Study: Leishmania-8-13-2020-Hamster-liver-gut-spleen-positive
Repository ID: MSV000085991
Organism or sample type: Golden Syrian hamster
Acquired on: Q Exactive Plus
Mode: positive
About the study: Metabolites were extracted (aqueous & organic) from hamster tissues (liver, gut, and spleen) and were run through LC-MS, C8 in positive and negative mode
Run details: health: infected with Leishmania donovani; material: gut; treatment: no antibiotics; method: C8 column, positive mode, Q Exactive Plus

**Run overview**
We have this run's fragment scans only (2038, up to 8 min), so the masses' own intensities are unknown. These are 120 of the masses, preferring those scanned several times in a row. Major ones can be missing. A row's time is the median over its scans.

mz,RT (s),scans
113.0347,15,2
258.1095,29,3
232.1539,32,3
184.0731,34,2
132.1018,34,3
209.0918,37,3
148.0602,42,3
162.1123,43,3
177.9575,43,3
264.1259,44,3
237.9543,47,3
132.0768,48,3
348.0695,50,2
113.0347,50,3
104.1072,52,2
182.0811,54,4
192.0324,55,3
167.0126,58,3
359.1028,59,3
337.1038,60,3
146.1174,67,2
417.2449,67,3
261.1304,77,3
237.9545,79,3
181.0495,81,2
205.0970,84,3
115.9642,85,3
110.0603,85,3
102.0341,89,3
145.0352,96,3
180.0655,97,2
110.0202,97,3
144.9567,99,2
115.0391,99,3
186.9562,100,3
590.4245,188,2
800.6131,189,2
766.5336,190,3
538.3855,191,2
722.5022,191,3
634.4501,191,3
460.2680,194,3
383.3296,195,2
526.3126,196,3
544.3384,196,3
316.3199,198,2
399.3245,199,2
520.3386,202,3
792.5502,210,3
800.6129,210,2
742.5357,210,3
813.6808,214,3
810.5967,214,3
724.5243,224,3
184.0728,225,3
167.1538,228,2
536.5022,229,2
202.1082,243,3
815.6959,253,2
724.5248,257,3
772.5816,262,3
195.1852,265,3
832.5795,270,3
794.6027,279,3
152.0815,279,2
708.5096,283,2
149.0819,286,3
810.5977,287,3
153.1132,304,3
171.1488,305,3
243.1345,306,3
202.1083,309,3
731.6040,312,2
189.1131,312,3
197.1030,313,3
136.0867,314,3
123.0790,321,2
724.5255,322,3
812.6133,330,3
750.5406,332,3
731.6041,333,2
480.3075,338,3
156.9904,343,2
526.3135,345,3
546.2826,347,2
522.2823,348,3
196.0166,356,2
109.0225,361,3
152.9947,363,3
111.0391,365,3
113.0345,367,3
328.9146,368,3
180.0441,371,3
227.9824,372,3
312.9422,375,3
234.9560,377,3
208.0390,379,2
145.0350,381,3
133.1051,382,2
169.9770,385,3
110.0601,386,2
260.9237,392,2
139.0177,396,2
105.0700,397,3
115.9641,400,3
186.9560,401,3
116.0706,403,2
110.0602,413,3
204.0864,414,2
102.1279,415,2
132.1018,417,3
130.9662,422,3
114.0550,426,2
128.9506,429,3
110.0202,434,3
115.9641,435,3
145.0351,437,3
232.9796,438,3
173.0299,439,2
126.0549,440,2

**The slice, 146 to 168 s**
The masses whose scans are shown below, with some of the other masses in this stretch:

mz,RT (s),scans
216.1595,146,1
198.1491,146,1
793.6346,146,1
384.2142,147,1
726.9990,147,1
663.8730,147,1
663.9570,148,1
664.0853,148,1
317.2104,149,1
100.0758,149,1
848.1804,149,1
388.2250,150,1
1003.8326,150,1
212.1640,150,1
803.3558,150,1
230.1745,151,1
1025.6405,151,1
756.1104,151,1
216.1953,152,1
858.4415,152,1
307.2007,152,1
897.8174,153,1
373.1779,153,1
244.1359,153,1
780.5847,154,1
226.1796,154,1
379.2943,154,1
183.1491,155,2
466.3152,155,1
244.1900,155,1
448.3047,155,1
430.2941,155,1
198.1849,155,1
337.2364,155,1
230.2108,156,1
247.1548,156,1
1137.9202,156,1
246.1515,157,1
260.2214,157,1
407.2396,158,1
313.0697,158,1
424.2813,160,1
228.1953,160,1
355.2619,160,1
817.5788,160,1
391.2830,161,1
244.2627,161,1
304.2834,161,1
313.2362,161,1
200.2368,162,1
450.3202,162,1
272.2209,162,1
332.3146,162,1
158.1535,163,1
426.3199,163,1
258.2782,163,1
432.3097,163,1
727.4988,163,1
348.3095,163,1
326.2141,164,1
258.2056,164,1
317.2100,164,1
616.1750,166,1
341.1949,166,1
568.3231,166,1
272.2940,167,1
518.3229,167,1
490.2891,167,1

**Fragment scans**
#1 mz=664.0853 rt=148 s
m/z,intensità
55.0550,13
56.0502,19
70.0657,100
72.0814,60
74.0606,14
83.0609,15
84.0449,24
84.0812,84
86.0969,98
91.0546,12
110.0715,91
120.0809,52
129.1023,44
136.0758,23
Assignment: Low-mass fragments fit 120.0809 C8H10N+, 110.0715 C5H8N3+, 91.0546 C7H7+, 86.0969 C5H12N+, 84.0812 C5H10N+, 84.0449 C4H6NO+, 83.0609 C4H7N2+, 74.0606 C3H8NO+, 72.0814 C4H10N+, 70.0657 C4H8N+, 56.0502 C3H6N+, 55.0550 C4H7+. Often a marker: 120.0809 (phenylalanine immonium), 110.0715 (histidine immonium), 86.0969 (leucine or isoleucine immonium); isomers are possible.

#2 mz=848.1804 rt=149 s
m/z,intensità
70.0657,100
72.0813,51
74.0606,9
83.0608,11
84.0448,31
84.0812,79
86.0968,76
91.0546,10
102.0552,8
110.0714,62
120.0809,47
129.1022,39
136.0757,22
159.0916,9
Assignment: Low-mass fragments fit 159.0916 C10H11N2+, 120.0809 C8H10N+, 110.0714 C5H8N3+, 102.0552 C4H8NO2+, 91.0546 C7H7+, 86.0968 C5H12N+, 84.0812 C5H10N+, 84.0448 C4H6NO+, 83.0608 C4H7N2+, 74.0606 C3H8NO+, 72.0813 C4H10N+, 70.0657 C4H8N+. Often a marker: 120.0809 (phenylalanine immonium), 110.0714 (histidine immonium), 86.0968 (leucine or isoleucine immonium); isomers are possible.

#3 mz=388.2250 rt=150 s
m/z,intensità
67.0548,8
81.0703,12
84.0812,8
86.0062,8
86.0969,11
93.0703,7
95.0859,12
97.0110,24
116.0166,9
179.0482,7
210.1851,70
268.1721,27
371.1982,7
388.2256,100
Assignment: Low-mass fragments fit 95.0859 C7H11+, 93.0703 C7H9+, 86.0969 C5H12N+, 84.0812 C5H10N+, 81.0703 C6H9+, 67.0548 C5H7+. Often a marker: 86.0969 (leucine or isoleucine immonium); isomers are possible.

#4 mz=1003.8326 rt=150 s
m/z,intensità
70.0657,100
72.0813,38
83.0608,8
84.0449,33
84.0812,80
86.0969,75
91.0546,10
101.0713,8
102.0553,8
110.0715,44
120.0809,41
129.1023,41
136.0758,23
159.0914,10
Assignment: Low-mass fragments fit 159.0914 C10H11N2+, 120.0809 C8H10N+, 110.0715 C5H8N3+, 102.0553 C4H8NO2+, 101.0713 C4H9N2O+, 91.0546 C7H7+, 86.0969 C5H12N+, 84.0812 C5H10N+, 84.0449 C4H6NO+, 83.0608 C4H7N2+, 72.0813 C4H10N+, 70.0657 C4H8N+. Often a marker: 120.0809 (phenylalanine immonium), 110.0715 (histidine immonium), 86.0969 (leucine or isoleucine immonium); isomers are possible.

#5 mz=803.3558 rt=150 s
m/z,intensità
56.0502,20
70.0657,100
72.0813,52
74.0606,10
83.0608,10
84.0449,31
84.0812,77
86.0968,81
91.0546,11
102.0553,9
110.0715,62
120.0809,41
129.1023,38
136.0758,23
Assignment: Low-mass fragments fit 120.0809 C8H10N+, 110.0715 C5H8N3+, 102.0553 C4H8NO2+, 91.0546 C7H7+, 86.0968 C5H12N+, 84.0812 C5H10N+, 84.0449 C4H6NO+, 83.0608 C4H7N2+, 74.0606 C3H8NO+, 72.0813 C4H10N+, 70.0657 C4H8N+, 56.0502 C3H6N+. Often a marker: 120.0809 (phenylalanine immonium), 110.0715 (histidine immonium), 86.0968 (leucine or isoleucine immonium); isomers are possible.

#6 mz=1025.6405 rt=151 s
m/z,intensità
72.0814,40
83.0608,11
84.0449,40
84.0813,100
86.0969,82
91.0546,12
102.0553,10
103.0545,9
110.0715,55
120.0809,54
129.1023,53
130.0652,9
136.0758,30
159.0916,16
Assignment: Low-mass fragments fit 159.0916 C10H11N2+, 130.0652 C9H8N+, 120.0809 C8H10N+, 103.0545 C8H7+, 102.0553 C4H8NO2+, 91.0546 C7H7+, 86.0969 C5H12N+, 84.0813 C5H10N+, 84.0449 C4H6NO+, 83.0608 C4H7N2+, 72.0814 C4H10N+. Often a marker: 159.0916 (tryptophan immonium), 120.0809 (phenylalanine immonium), 86.0969 (leucine or isoleucine immonium); isomers are possible.

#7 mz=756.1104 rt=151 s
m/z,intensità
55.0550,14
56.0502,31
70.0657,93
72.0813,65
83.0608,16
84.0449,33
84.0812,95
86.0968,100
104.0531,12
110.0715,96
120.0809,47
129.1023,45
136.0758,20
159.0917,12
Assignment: Low-mass fragments fit 159.0917 C10H11N2+, 120.0809 C8H10N+, 110.0715 C5H8N3+, 86.0968 C5H12N+, 84.0812 C5H10N+, 84.0449 C4H6NO+, 83.0608 C4H7N2+, 72.0813 C4H10N+, 70.0657 C4H8N+, 56.0502 C3H6N+, 55.0550 C4H7+. Often a marker: 120.0809 (phenylalanine immonium), 110.0715 (histidine immonium), 86.0968 (leucine or isoleucine immonium); isomers are possible.

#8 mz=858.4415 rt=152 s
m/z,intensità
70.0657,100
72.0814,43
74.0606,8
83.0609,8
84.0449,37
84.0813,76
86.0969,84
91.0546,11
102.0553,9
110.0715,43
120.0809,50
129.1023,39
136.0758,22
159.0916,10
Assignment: Low-mass fragments fit 159.0916 C10H11N2+, 120.0809 C8H10N+, 102.0553 C4H8NO2+, 91.0546 C7H7+, 86.0969 C5H12N+, 84.0813 C5H10N+, 84.0449 C4H6NO+, 83.0609 C4H7N2+, 74.0606 C3H8NO+, 72.0814 C4H10N+, 70.0657 C4H8N+. Often a marker: 120.0809 (phenylalanine immonium), 86.0969 (leucine or isoleucine immonium), 84.0813 (lysine or pipecolate immonium); isomers are possible.

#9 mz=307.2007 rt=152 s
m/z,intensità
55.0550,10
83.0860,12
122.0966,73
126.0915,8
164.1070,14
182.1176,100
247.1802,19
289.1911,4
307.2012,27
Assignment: Best ion formula, uncertain: C17H27N2O3+. Estimated probability 0.51.
Fragment ions:
55.0550 = C4H7+
83.0860 = C6H11+
122.0966 = C8H12N+
126.0915 = C7H12NO+
164.1070 = C10H14NO+
182.1176 = C10H16NO2+
247.1802 = C15H23N2O+ (C2H4O2 lost)
289.1911 = C17H25N2O2+ (H2O lost)
307.2012 = precursor

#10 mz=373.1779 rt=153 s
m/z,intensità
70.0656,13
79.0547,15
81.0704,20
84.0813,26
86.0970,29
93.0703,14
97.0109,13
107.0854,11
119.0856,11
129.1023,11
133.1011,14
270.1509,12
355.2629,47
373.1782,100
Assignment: Low-mass fragments fit 133.1011 C10H13+, 119.0856 C9H11+, 107.0854 C8H11+, 93.0703 C7H9+, 86.0970 C5H12N+, 84.0813 C5H10N+, 81.0704 C6H9+, 79.0547 C6H7+, 70.0656 C4H8N+. Often a marker: 86.0970 (leucine or isoleucine immonium), 84.0813 (lysine or pipecolate immonium), 70.0656 (proline immonium); isomers are possible.

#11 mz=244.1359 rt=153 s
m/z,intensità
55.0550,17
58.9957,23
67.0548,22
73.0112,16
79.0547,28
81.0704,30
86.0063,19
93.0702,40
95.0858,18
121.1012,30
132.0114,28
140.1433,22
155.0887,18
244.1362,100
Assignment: Likely formula C12H21NO2S ([M+H]+, ion C12H22NO2S+). Estimated probability 0.85. Class: Carboxylic acids and derivatives.
Ranked candidates for C12H21NO2S [M+H]+:
CCCCCC=CCC1NC(C(=O)O)CS1 (in silico) (0.17)
CC(C)=CCCC(C)C1NC(C(=O)O)CS1 (0.04)
other (0.79)
Fragment ions:
55.0550 = C4H7+
58.9957 = C2H3S+
67.0548 = C5H7+
73.0112 = C3H5S+
79.0547 = C6H7+
81.0704 = C6H9+
86.0063 = C3H4NS+
93.0702 = C7H9+
95.0858 = C7H11+
121.1012 = C9H13+
132.0114 = C4H6NO2S+
140.1433 = C9H18N+
155.0887 = C9H15S+ (C3H7NO2 lost)
244.1362 = precursor

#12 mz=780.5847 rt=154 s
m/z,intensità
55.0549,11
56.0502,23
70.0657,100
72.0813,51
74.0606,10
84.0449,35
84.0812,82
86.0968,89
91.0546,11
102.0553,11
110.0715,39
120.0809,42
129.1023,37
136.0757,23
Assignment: Low-mass fragments fit 120.0809 C8H10N+, 110.0715 C5H8N3+, 102.0553 C4H8NO2+, 91.0546 C7H7+, 86.0968 C5H12N+, 84.0812 C5H10N+, 84.0449 C4H6NO+, 74.0606 C3H8NO+, 72.0813 C4H10N+, 70.0657 C4H8N+, 56.0502 C3H6N+, 55.0549 C4H7+. Often a marker: 120.0809 (phenylalanine immonium), 110.0715 (histidine immonium), 86.0968 (leucine or isoleucine immonium); isomers are possible.

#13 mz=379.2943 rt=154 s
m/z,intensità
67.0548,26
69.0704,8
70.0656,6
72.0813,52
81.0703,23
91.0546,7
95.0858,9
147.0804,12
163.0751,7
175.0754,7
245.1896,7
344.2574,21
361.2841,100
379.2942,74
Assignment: Likely formula C22H38N2O3 ([M+H]+, ion C22H39N2O3+). Estimated probability 0.74.
Fragment ions:
67.0548 = C5H7+
69.0704 = C5H9+
70.0656 = C4H8N+
72.0813 = C4H10N+
81.0703 = C6H9+
91.0546 = C7H7+
95.0858 = C7H11+
147.0804 = C10H11O+
163.0751 = C10H11O2+
175.0754 = C11H11O2+
245.1896 = C17H25O+
344.2574 = C22H34NO2+ (H2O + NH3 lost)
361.2841 = C22H37N2O2+ (H2O lost)
379.2942 = precursor

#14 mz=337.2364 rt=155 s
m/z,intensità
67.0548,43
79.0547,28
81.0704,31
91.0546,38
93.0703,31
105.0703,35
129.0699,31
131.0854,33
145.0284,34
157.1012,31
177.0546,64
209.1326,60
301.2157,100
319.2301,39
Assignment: Composition C20H33O4+; not identified further. Estimated probability 0.92.
Fragment ions:
67.0548 = C5H7+
79.0547 = C6H7+
81.0704 = C6H9+
91.0546 = C7H7+
93.0703 = C7H9+
105.0703 = C8H9+
129.0699 = C10H9+
131.0854 = C10H11+
145.0284 = C9H5O2+
157.1012 = C12H13+
177.0546 = C10H9O3+
301.2157 = C20H29O2+ (2 H2O lost)

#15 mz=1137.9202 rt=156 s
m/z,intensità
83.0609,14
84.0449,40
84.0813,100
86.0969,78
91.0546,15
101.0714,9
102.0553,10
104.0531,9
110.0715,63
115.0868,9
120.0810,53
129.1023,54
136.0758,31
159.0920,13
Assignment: Low-mass fragments fit 159.0920 C10H11N2+, 120.0810 C8H10N+, 115.0868 C5H11N2O+, 102.0553 C4H8NO2+, 101.0714 C4H9N2O+, 91.0546 C7H7+, 86.0969 C5H12N+, 84.0813 C5H10N+, 84.0449 C4H6NO+, 83.0609 C4H7N2+. Often a marker: 120.0810 (phenylalanine immonium), 91.0546 (benzyl or tropylium), 84.0813 (lysine or pipecolate immonium); isomers are possible.

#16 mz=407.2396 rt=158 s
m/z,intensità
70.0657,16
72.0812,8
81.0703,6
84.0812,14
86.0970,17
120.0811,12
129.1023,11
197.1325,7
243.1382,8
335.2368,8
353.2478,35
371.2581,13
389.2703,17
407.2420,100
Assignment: Low-mass fragments fit 120.0811 C8H10N+, 86.0970 C5H12N+, 84.0812 C5H10N+, 81.0703 C6H9+, 72.0812 C4H10N+, 70.0657 C4H8N+. Often a marker: 120.0811 (phenylalanine immonium), 86.0970 (leucine or isoleucine immonium), 84.0812 (lysine or pipecolate immonium); isomers are possible.

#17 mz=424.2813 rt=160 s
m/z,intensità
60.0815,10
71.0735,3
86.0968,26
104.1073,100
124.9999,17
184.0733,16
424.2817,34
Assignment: A weak lead: LPC O-12:1, C20H42NO6P, [M+H]+. Estimated probability 0.63.
Fragment ions:
60.0815 = C3H10N+
86.0968 = C5H12N+
104.1073 = C5H14NO+
124.9999 = C2H6O4P+
184.0733 = C5H15NO4P+
424.2817 = precursor

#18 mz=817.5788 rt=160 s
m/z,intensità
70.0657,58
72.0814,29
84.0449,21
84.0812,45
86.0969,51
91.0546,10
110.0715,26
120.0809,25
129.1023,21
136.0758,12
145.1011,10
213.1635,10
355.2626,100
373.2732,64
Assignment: Low-mass fragments fit 145.1011 C11H13+, 120.0809 C8H10N+, 91.0546 C7H7+, 86.0969 C5H12N+, 84.0812 C5H10N+, 84.0449 C4H6NO+, 72.0814 C4H10N+, 70.0657 C4H8N+. Often a marker: 120.0809 (phenylalanine immonium), 86.0969 (leucine or isoleucine immonium), 84.0812 (lysine or pipecolate immonium); isomers are possible.

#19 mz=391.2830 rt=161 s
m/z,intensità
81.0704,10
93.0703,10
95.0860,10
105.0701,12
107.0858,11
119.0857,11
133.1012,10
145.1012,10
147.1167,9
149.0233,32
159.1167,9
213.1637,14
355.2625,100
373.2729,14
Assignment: Likely 12-Ketolithocholic acid, CC(CCC(=O)O)C1CCC2C3CCC4CC(O)CCC4(C)C3CC(=O)C12C or a close isomer (C24H38O4, [M+H]+). Estimated probability 0.73. Class: Steroids and steroid derivatives.
Ranked candidates for C24H38O4 [M+H]+:
12-Ketolithocholic acid, CC(CCC(=O)O)C1CCC2C3CCC4CC(O)CCC4(C)C3CC(=O)C12C (0.28)
3beta-Hydroxy-11-oxo-5beta-cholan-24-oic Acid, CC(CCC(=O)O)C1CCC2C3CCC4CC(O)CCC4(C)C3C(=O)CC12C (0.12)
3alpha,7beta-Dihydroxy-5beta-chol-22-en-24-oic Acid, CC(C=CC(=O)O)C1CCC2C3C(O)CC4CC(O)CCC4(C)C3CCC12C (0.06)
7beta-Hydroxy-12-oxo-5beta-cholan-24-oic Acid, CC(CCC(=O)O)C1CCC2C3C(O)CC4CCCCC4(C)C3CC(=O)C12C (0.05)
other (0.49)
Fragment ions:
81.0704 = C6H9+
93.0703 = C7H9+
95.0860 = C7H11+
105.0701 = C8H9+
107.0858 = C8H11+
119.0857 = C9H11+
133.1012 = C10H13+
145.1012 = C11H13+
147.1167 = C11H15+
149.0233 = C8H5O3+
159.1167 = C12H15+
213.1637 = C16H21+
355.2625 = C24H35O2+ (2 H2O lost)
373.2729 = C24H37O3+ (H2O lost)

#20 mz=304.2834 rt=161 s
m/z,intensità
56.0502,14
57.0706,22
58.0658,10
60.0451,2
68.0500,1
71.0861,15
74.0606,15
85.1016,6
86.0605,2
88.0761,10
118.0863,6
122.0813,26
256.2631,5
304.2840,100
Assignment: Likely formula C17H37NO3 ([M+H]+, ion C17H38NO3+). Estimated probability 0.83. Class: Organonitrogen compounds.
Ranked candidates for C17H37NO3 [M+H]+:
N,N-bis(2-hydroxyethyl)tridecan-1-amine oxide, CCCCCCCCCCCCC[N+]([O-])(CCO)CCO (0.49)
other (0.51)
Fragment ions:
56.0502 = C3H6N+
57.0706 = C4H9+
58.0658 = C3H8N+
60.0451 = C2H6NO+
68.0500 = C4H6N+
71.0861 = C5H11+
74.0606 = C3H8NO+
85.1016 = C6H13+
86.0605 = C4H8NO+
88.0761 = C4H10NO+
118.0863 = C5H12NO2+
122.0813 = C4H12NO3+
256.2631 = C16H34NO+ (CH4O2 lost)
304.2840 = precursor

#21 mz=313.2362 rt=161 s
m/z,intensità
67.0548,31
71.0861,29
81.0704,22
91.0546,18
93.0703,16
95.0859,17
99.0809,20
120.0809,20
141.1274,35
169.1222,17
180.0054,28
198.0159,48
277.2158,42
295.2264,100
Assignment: Precursor loses H2O to 295.2264, 2 H2O to 277.2158. Low-mass fragments fit 120.0809 C8H10N+, 99.0809 C6H11O+, 95.0859 C7H11+, 93.0703 C7H9+, 91.0546 C7H7+, 81.0704 C6H9+, 71.0861 C5H11+, 67.0548 C5H7+. Often a marker: 120.0809 (phenylalanine immonium), 91.0546 (benzyl or tropylium); isomers are possible.

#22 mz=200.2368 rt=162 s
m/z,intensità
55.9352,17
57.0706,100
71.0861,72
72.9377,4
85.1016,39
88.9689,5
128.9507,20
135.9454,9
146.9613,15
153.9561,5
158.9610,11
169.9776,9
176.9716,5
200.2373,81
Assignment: Composition C13H30N+; not identified further. Estimated probability 0.96. Class: Organonitrogen compounds. This scan alone may not settle the call.
Fragment ions:
57.0706 = C4H9+
71.0861 = C5H11+
85.1016 = C6H13+
200.2373 = precursor

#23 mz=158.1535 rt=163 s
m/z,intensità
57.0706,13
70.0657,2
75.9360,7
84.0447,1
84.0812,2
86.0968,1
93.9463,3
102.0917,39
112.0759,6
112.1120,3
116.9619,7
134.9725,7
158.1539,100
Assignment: Likely formula C9H19NO ([M+H]+, ion C9H20NO+). Estimated probability 0.90.
Fragment ions:
57.0706 = C4H9+
70.0657 = C4H8N+ (C5H12O lost)
84.0812 = C5H10N+ (C4H10O lost)
102.0917 = C5H12NO+ (C4H8 lost)
112.1120 = C7H14N+ (C2H6O lost)
158.1539 = precursor

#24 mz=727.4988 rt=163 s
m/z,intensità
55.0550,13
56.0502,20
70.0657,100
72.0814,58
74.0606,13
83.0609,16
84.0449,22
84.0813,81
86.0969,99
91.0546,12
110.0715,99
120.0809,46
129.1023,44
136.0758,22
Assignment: Low-mass fragments fit 120.0809 C8H10N+, 91.0546 C7H7+, 86.0969 C5H12N+, 84.0813 C5H10N+, 84.0449 C4H6NO+, 83.0609 C4H7N2+, 74.0606 C3H8NO+, 72.0814 C4H10N+, 70.0657 C4H8N+, 56.0502 C3H6N+, 55.0550 C4H7+. Often a marker: 120.0809 (phenylalanine immonium), 86.0969 (leucine or isoleucine immonium), 84.0813 (lysine or pipecolate immonium); isomers are possible.

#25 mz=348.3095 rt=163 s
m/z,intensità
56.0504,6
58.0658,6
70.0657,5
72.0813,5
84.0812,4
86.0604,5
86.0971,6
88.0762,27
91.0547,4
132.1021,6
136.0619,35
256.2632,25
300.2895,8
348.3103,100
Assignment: Best ion formula, uncertain: C19H42NO4+. This scan alone may not settle the call. Estimated probability 0.85.
Fragment ions:
56.0504 = C3H6N+
58.0658 = C3H8N+
70.0657 = C4H8N+
72.0813 = C4H10N+
84.0812 = C5H10N+
86.0604 = C4H8NO+
86.0971 = C5H12N+
88.0762 = C4H10NO+
91.0547 = C7H7+
132.1021 = C6H14NO2+
256.2632 = C16H34NO+ (C3H8O3 lost)
300.2895 = C18H38NO2+ (CH4O2 lost)
348.3103 = precursor

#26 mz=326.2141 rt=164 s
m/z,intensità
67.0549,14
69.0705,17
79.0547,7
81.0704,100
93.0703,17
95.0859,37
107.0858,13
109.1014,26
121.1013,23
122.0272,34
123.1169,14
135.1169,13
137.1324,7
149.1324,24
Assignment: [M+H]+ of C18H31NO2S, probably S-farnesylcysteine, CC(C)=CCCC(C)=CCCC(C)=CCSCC(N)C(=O)O. Estimated probability 0.70. Class: Prenol lipids.
Ranked candidates for C18H31NO2S [M+H]+:
S-farnesylcysteine, CC(C)=CCCC(C)=CCCC(C)=CCSCC(N)C(=O)O (0.70)
CC(C)=CCCC(C)=CCCC(C)=CCNC(CS)C(=O)O (0.08)
other (0.22)
Fragment ions:
67.0549 = C5H7+
69.0705 = C5H9+ from *CC=C(C)C
79.0547 = C6H7+
81.0704 = C6H9+
93.0703 = C7H9+
95.0859 = C7H11+
107.0858 = C8H11+
109.1014 = C8H13+
121.1013 = C9H13+
122.0272 = C3H8NO2S+
123.1169 = C9H15+ from *C=C(C)CCC=C(C)C
135.1169 = C10H15+
137.1324 = C10H17+ from *CC=C(C)CCC=C(C)C
149.1324 = C11H17+

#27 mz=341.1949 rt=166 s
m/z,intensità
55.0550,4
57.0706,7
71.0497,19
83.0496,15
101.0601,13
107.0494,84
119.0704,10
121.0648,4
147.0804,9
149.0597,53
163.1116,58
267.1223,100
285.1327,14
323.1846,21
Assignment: Composition C18H29O6+; not identified further. Estimated probability 1.00. Class: Benzene and substituted derivatives.
Fragment ions:
55.0550 = C4H7+
57.0706 = C4H9+
71.0497 = C4H7O+
83.0496 = C5H7O+
101.0601 = C5H9O2+
107.0494 = C7H7O+
119.0704 = C5H11O3+
121.0648 = C8H9O+
147.0804 = C10H11O+
149.0597 = C9H9O2+
163.1116 = C11H15O+
267.1223 = C14H19O5+ (C4H10O lost)
285.1327 = C14H21O6+ (C4H8 lost)
323.1846 = C18H27O5+ (H2O lost)

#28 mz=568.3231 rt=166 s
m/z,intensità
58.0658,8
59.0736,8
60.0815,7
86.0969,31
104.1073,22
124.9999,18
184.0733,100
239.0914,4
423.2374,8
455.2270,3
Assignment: A weak lead: PC 18:1;O2, C26H50NO10P, [M+H]+. Estimated probability 0.67.
Fragment ions:
58.0658 = C3H8N+
60.0815 = C3H10N+
86.0969 = C5H12N+
104.1073 = C5H14NO+
124.9999 = C2H6O4P+
184.0733 = C5H15NO4P+
239.0914 = C12H15O5+
423.2374 = C23H35O7+

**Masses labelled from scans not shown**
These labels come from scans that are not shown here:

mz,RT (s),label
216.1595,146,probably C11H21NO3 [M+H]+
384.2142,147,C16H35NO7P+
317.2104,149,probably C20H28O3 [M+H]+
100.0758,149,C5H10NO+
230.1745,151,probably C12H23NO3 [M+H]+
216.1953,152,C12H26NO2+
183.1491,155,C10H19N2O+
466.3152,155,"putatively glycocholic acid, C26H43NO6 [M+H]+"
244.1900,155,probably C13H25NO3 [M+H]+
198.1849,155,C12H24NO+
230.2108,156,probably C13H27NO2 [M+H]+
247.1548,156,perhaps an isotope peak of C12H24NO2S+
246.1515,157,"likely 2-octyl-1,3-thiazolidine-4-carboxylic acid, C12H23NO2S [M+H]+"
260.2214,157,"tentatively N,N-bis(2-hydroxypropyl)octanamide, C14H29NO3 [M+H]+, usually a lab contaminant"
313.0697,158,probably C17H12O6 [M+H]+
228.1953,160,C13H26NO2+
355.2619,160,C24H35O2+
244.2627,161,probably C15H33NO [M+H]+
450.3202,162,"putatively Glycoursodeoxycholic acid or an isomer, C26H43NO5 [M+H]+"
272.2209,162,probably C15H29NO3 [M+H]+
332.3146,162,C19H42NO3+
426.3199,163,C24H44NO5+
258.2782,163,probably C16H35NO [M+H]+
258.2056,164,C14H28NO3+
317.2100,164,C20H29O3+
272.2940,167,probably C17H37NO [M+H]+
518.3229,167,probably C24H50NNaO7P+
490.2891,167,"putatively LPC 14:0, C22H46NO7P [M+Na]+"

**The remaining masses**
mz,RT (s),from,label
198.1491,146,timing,probably [M+H-H2O]+ of the molecule that gives 216.1595 (C11H21NO3)
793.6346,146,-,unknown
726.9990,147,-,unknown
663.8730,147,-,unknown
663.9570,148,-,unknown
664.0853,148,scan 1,unknown
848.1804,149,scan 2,unknown
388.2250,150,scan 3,unknown
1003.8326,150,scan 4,unknown
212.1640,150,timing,probably [M+H-H2O]+ of the molecule that gives 230.1745 (C12H23NO3)
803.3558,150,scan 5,unknown
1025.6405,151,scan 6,unknown
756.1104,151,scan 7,unknown
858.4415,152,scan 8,unknown
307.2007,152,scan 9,tentatively C17H27N2O3+
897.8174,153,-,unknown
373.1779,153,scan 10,unknown
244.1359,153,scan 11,probably C12H21NO2S [M+H]+
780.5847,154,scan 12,unknown
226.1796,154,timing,probably [M+H-H2O]+ of the molecule that gives 244.1900 (C13H25NO3)
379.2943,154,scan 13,probably C22H38N2O3 [M+H]+
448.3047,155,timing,probably [M+H-H2O]+ of the molecule that gives 466.3152 (putatively glycocholic acid)
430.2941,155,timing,probably [M+H-2H2O]+ of the molecule that gives 466.3152 (putatively glycocholic acid)
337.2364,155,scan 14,C20H33O4+
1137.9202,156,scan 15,unknown
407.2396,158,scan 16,unknown
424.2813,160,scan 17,"tentatively LPC O-12:1, C20H42NO6P [M+H]+"
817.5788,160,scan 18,unknown
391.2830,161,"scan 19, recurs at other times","likely 12-Ketolithocholic acid or an isomer, C24H38O4 [M+H]+ (perhaps background, or a peak's tail)"
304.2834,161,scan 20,probably C17H37NO3 [M+H]+
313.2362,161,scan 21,unknown
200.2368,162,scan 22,probably C13H30N+
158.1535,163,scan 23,probably C9H19NO [M+H]+
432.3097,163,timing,probably [M+H-H2O]+ of the molecule that gives 450.3202 (putatively Glycoursodeoxycholic acid or an isomer)
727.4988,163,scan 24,unknown
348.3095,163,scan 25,tentatively C19H42NO4+
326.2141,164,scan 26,"likely S-farnesylcysteine, C18H31NO2S [M+H]+"
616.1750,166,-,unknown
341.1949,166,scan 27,C18H29O6+
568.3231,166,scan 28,"tentatively PC 18:1;O2, C26H50NO10P [M+H]+"

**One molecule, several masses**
- At 146 s, 2 masses probably come from one molecule, C11H21NO3: 216.1595 [M+H]+ and 198.1491 [M+H-H2O]+.
- At 151 s, 2 masses probably come from one molecule, C12H23NO3: 230.1745 [M+H]+ and 212.1640 [M+H-H2O]+.
- At 155 s, 3 masses probably come from one molecule, putatively glycocholic acid (C26H43NO6): 466.3152 [M+H]+, 448.3047 [M+H-H2O]+ and 430.2941 [M+H-2H2O]+.
- At 155 s, 2 masses probably come from one molecule, C13H25NO3: 244.1900 [M+H]+ and 226.1796 [M+H-H2O]+.
- At 162 s, 2 masses probably come from one molecule, putatively Glycoursodeoxycholic acid or an isomer (C26H43NO5): 450.3202 [M+H]+ and 432.3097 [M+H-H2O]+.